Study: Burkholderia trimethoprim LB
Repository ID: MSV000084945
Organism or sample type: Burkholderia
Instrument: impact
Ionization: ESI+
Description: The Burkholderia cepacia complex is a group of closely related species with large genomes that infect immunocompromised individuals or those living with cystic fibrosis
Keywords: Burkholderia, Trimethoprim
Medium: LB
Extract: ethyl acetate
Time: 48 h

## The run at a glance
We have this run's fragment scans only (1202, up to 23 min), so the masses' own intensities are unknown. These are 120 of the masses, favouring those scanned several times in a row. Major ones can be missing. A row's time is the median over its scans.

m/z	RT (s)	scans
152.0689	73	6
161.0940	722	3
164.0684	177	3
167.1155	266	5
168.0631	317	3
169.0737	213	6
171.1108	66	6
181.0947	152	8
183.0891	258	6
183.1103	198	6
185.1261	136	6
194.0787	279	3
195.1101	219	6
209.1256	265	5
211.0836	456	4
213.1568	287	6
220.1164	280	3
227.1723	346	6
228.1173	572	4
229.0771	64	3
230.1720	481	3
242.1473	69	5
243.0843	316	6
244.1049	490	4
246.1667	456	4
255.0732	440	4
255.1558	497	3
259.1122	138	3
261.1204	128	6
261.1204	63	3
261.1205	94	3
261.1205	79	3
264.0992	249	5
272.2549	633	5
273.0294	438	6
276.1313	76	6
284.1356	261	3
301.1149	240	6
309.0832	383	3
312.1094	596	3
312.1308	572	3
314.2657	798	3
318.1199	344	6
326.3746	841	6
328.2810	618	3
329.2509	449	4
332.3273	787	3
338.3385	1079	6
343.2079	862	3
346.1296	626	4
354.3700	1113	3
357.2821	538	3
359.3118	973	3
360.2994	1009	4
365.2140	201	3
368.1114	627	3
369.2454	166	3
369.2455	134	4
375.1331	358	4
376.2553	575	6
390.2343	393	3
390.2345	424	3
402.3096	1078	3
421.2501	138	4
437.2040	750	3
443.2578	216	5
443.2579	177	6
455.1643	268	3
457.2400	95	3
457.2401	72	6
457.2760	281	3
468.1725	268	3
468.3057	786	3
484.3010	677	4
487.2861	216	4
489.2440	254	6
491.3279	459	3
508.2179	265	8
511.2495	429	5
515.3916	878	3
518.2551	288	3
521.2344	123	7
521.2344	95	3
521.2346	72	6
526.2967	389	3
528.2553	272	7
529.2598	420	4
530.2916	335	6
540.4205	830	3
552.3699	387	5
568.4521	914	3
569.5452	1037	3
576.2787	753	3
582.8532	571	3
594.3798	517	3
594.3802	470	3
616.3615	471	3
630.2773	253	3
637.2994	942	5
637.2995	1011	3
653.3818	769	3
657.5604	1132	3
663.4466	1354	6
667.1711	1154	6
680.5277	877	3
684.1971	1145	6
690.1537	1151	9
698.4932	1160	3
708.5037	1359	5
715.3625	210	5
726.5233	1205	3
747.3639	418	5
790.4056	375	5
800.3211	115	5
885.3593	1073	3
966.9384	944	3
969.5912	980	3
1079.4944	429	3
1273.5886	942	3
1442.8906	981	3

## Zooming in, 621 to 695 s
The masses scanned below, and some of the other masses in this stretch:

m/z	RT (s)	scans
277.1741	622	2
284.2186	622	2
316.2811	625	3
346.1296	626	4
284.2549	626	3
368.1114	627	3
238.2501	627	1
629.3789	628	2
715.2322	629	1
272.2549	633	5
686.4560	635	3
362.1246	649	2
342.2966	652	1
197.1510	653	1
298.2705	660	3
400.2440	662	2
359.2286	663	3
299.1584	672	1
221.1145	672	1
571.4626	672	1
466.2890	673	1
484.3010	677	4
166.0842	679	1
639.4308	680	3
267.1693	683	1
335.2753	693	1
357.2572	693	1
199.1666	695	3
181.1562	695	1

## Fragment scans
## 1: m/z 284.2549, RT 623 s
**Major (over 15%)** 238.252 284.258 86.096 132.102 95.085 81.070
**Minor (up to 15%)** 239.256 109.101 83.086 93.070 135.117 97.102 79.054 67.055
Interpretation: Likely formula C17H33NO2 ([M+H]+, ion C17H34NO2+). (p = 0.91).
Candidates for C17H33NO2 [M+H]+, with the chance of each:
- CCCCCCCCCCCC1CCCC(C(=O)O)N1 (in silico) (9%)
- CCCCCCC=CCCCCCCCC(N)C(=O)O (in silico) (8%)
- 5-dodecylpyrrolidine-2-carboxylic acid, CCCCCCCCCCCCC1CCC(C(=O)O)N1 (8%)
- none of these (75%)
Peak formulas, by exact mass:
- 284.258 C17H34NO2+ (precursor)
- 238.252 C16H32N+ (loss of CH2O2)
- 135.117 C10H15+
- 132.102 C6H14NO2+
- 109.101 C8H13+
- 97.102 C7H13+
- 95.085 C7H11+
- 93.070 C7H9+
- 86.096 C5H12N+
- 83.086 C6H11+
- 81.070 C6H9+
- 79.054 C6H7+
- 67.055 C5H7+

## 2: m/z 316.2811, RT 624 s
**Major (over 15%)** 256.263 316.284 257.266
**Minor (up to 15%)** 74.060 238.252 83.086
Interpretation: Likely formula C18H37NO3 ([M+H]+, ion C18H38NO3+). (p = 0.99).
Peak formulas, by exact mass:
- 316.284 C18H38NO3+ (precursor)
- 256.263 C16H34NO+ (loss of C2H4O2)

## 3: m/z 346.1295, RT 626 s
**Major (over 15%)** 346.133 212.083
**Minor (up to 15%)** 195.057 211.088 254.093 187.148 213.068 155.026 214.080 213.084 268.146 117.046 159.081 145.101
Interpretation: Likely calcium adduct ion: CaC14H27N2O3Cl+. (p = 0.55)

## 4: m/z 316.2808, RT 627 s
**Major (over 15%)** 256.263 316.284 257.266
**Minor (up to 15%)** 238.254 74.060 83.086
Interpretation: Likely formula C18H37NO3 ([M+H]+, ion C18H38NO3+). (p = 0.99).
Peak formulas, by exact mass:
- 316.284 C18H38NO3+ (precursor)
- 256.263 C16H34NO+ (loss of C2H4O2)

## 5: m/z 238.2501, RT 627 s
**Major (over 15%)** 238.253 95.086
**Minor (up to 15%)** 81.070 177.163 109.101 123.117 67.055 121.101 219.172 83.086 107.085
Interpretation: Ion formula probably C16H32N+. (p = 0.90).
Peak formulas, by exact mass:
- 238.253 C16H32N+ (precursor)
- 123.117 C9H15+
- 121.101 C9H13+
- 109.101 C8H13+
- 107.085 C8H11+
- 95.086 C7H11+
- 83.086 C6H11+
- 81.070 C6H9+
- 67.055 C5H7+

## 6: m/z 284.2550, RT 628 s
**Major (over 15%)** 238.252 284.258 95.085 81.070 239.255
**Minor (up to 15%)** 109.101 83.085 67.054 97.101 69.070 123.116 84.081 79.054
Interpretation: Likely formula C17H33NO2 ([M+H]+, ion C17H34NO2+). (p = 0.96).
Candidates for C17H33NO2 [M+H]+, with the chance of each:
- CCCCCCCCCCCC1CCCC(C(=O)O)N1 (in silico) (9%)
- CCCCCCC=CCCCCCCCC(N)C(=O)O (in silico) (8%)
- 5-dodecylpyrrolidine-2-carboxylic acid, CCCCCCCCCCCCC1CCC(C(=O)O)N1 (8%)
- none of these (75%)
Peak formulas, by exact mass:
- 284.258 C17H34NO2+ (precursor)
- 238.252 C16H32N+ (loss of CH2O2)
- 109.101 C8H13+
- 97.101 C7H13+
- 95.085 C7H11+
- 83.085 C6H11+
- 81.070 C6H9+
- 67.054 C5H7+

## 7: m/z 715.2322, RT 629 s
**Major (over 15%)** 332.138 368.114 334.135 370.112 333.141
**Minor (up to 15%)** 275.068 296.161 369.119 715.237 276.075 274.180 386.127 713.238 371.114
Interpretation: Unknown.

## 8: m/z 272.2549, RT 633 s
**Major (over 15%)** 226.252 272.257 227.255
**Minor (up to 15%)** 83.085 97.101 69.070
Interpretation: Tentatively 2-aminohexadecanoic acid, CCCCCCCCCCCCCCC(N)C(=O)O or a related isomer (C16H33NO2, [M+H]+). (p = 0.53).
Peak formulas, by exact mass:
- 272.257 C16H34NO2+ (precursor)
- 226.252 C15H32N+ (loss of CH2O2)
- 83.085 C6H11+

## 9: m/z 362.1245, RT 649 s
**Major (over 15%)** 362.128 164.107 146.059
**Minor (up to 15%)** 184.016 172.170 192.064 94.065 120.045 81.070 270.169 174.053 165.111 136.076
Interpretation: Low-mass fragments fit 94.065 C6H8N+, 81.070 C6H9+. Formula candidates: C13H25NNaO7S+, score 0.14.

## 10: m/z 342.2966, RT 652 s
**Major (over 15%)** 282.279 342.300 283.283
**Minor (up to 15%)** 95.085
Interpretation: Likely formula C20H39NO3 ([M+H]+, ion C20H40NO3+). (p = 0.77).
Peak formulas, by exact mass:
- 342.300 C20H40NO3+ (precursor)
- 282.279 C18H36NO+ (loss of C2H4O2)
- 95.085 C7H11+

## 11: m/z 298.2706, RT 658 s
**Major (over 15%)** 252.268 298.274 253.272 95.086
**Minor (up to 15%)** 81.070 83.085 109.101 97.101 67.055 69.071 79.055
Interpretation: Likely formula C18H35NO2 ([M+H]+, ion C18H36NO2+). (p = 0.95).
Candidates for C18H35NO2 [M+H]+, with the chance of each:
- 2-aminooctadec-9-enoic acid, CCCCCCCCC=CCCCCCCC(N)C(=O)O (41%)
- 6-dodecylpiperidine-2-carboxylic acid, CCCCCCCCCCCCC1CCCC(C(=O)O)N1 (6%)
- none of these (53%)
Peak formulas, by exact mass:
- 298.274 C18H36NO2+ (precursor)
- 252.268 C17H34N+ (loss of CH2O2)
- 109.101 C8H13+
- 97.101 C7H13+
- 95.086 C7H11+
- 83.085 C6H11+
- 81.070 C6H9+

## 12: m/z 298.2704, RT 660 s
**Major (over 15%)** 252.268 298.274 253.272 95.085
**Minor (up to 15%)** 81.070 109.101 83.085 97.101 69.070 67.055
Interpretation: Likely formula C18H35NO2 ([M+H]+, ion C18H36NO2+). (p = 0.95).
Candidates for C18H35NO2 [M+H]+, with the chance of each:
- 2-aminooctadec-9-enoic acid, CCCCCCCCC=CCCCCCCC(N)C(=O)O (41%)
- 6-dodecylpiperidine-2-carboxylic acid, CCCCCCCCCCCCC1CCCC(C(=O)O)N1 (6%)
- none of these (53%)
Peak formulas, by exact mass:
- 298.274 C18H36NO2+ (precursor)
- 252.268 C17H34N+ (loss of CH2O2)
- 109.101 C8H13+
- 95.085 C7H11+
- 83.085 C6H11+
- 81.070 C6H9+

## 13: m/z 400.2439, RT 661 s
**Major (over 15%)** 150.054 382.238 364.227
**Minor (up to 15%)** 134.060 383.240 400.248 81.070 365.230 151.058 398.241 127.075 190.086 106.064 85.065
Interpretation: Likely formula C24H33NO4 ([M+H]+, ion C24H34NO4+). (p = 0.88).
Candidates for C24H33NO4 [M+H]+, with the chance of each:
- CC(=CCCC(C)=CCc1cc(C(=O)O)ccc1N)CCC=C(C)CCC(=O)O (in silico) (17%)
- none of these (83%)
Peak formulas, by exact mass:
- 382.238 C24H32NO3+ (loss of H2O)
- 364.227 C24H30NO2+ (loss of 2 H2O)
- 190.086 C11H12NO2+
- 150.054 C8H8NO2+
- 134.060 C8H8NO+
- 127.075 C7H11O2+
- 106.064 C7H8N+
- 81.070 C6H9+

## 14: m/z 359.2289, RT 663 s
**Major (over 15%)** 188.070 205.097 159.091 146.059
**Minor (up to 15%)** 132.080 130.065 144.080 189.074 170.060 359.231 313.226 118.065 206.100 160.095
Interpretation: Best structure, with high confidence: C10:0 N-Acyl Tryptophan, CCCCCCCCCC(=O)NC(Cc1c[nH]c2ccccc12)C(=O)O (C21H30N2O3, [M+H]+). (p = 0.91).
Candidates for C21H30N2O3 [M+H]+, with the chance of each:
- C10:0 N-Acyl Tryptophan, CCCCCCCCCC(=O)NC(Cc1c[nH]c2ccccc12)C(=O)O (91%)
- none of these (9%)
Peak formulas, by exact mass:
- 359.231 C21H31N2O3+ (precursor)
- 313.226 C20H29N2O+ (loss of CH2O2)
- 205.097 C11H13N2O2+
- 188.070 C11H10NO2+
- 170.060 C11H8NO+
- 159.091 C10H11N2+ tryptophan immonium
- 146.059 C9H8NO+
- 144.080 C10H10N+
- 132.080 C9H10N+
- 130.065 C9H8N+ indolylmethyl (quinolinium)
- 118.065 C8H8N+

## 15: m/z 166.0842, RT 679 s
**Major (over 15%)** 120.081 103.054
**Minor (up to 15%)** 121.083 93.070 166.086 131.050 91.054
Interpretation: Likely formula C9H11NO2 ([M+H]+, ion C9H12NO2+). (p = 0.88).
Candidates for C9H11NO2 [M+H]+, with the chance of each:
- Phenylalanine, NC(Cc1ccccc1)C(=O)O (15%)
- none of these (85%)
Peak formulas, by exact mass:
- 166.086 C9H12NO2+ (precursor)
- 131.050 C9H7O+ (loss of H2O + NH3)
- 120.081 C8H10N+ (loss of CH2O2)
- 103.054 C8H7+ (loss of CH5NO2)
- 93.070 C7H9+ (loss of C2H3NO2)
- 91.054 C7H7+ (loss of C2H5NO2)

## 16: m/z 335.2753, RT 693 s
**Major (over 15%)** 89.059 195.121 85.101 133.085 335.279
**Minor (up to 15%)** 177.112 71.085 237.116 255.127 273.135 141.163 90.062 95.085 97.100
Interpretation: Tentatively 2-[2-[2-(2-decoxyethoxy)ethoxy]ethoxy]ethanol, CCCCCCCCCCOCCOCCOCCOCCO or a related isomer (C18H38O5, [M+H]+). (p = 0.54).
Peak formulas, by exact mass:
- 335.279 C18H39O5+ (precursor)
- 195.121 C8H19O5+
- 141.163 C10H21+
- 97.100 C7H13+
- 95.085 C7H11+
- 85.101 C6H13+
- 71.085 C5H11+

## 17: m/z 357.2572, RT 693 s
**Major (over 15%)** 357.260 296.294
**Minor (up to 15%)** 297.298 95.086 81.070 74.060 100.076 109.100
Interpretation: Appears at about the same time as scan 16, and together they fit one molecule, C18H38O5, as [M+H]+ there and [M+Na]+ here. The ion is then C18H38NaO5+.

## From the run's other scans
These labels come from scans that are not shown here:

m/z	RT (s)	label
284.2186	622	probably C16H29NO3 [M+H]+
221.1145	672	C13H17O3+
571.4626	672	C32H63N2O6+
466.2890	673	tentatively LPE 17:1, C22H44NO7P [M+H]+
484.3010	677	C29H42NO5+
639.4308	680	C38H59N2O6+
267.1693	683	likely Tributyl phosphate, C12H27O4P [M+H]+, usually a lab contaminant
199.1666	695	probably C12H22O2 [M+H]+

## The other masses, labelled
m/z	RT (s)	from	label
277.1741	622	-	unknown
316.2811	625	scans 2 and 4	probably C18H37NO3 [M+H]+
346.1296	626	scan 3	probably a calcium adduct ion
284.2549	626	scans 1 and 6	probably C17H33NO2 [M+H]+
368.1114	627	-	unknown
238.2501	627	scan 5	tentatively C16H32N+
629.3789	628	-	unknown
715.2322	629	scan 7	unknown
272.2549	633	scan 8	tentatively 2-aminohexadecanoic acid or an isomer, C16H33NO2 [M+H]+
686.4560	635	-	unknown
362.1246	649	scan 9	unknown
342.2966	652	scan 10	probably C20H39NO3 [M+H]+
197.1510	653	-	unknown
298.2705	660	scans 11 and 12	probably C18H35NO2 [M+H]+
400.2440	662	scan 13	probably C24H33NO4 [M+H]+
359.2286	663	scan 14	C10:0 N-Acyl Tryptophan, C21H30N2O3 [M+H]+
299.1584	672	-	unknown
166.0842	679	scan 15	probably C9H11NO2 [M+H]+
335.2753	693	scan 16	tentatively 2-[2-[2-(2-decoxyethoxy)ethoxy]ethoxy]ethanol or an isomer, C18H38O5 [M+H]+, usually a lab contaminant
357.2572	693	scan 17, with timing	probably [M+Na]+ of the molecule that gives 335.2753 (C18H38O5), usually a lab contaminant
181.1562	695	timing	probably [M+H-H2O]+ of the molecule that gives 199.1666 (C12H22O2)

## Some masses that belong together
- At 693 s, 2 masses probably come from one molecule, tentatively 2-[2-[2-(2-decoxyethoxy)ethoxy]ethoxy]ethanol or an isomer (C18H38O5), usually a lab contaminant: 335.2753 [M+H]+ and 357.2572 [M+Na]+.
- At 695 s, 2 masses probably come from one molecule, C12H22O2: 199.1666 [M+H]+ and 181.1562 [M+H-H2O]+.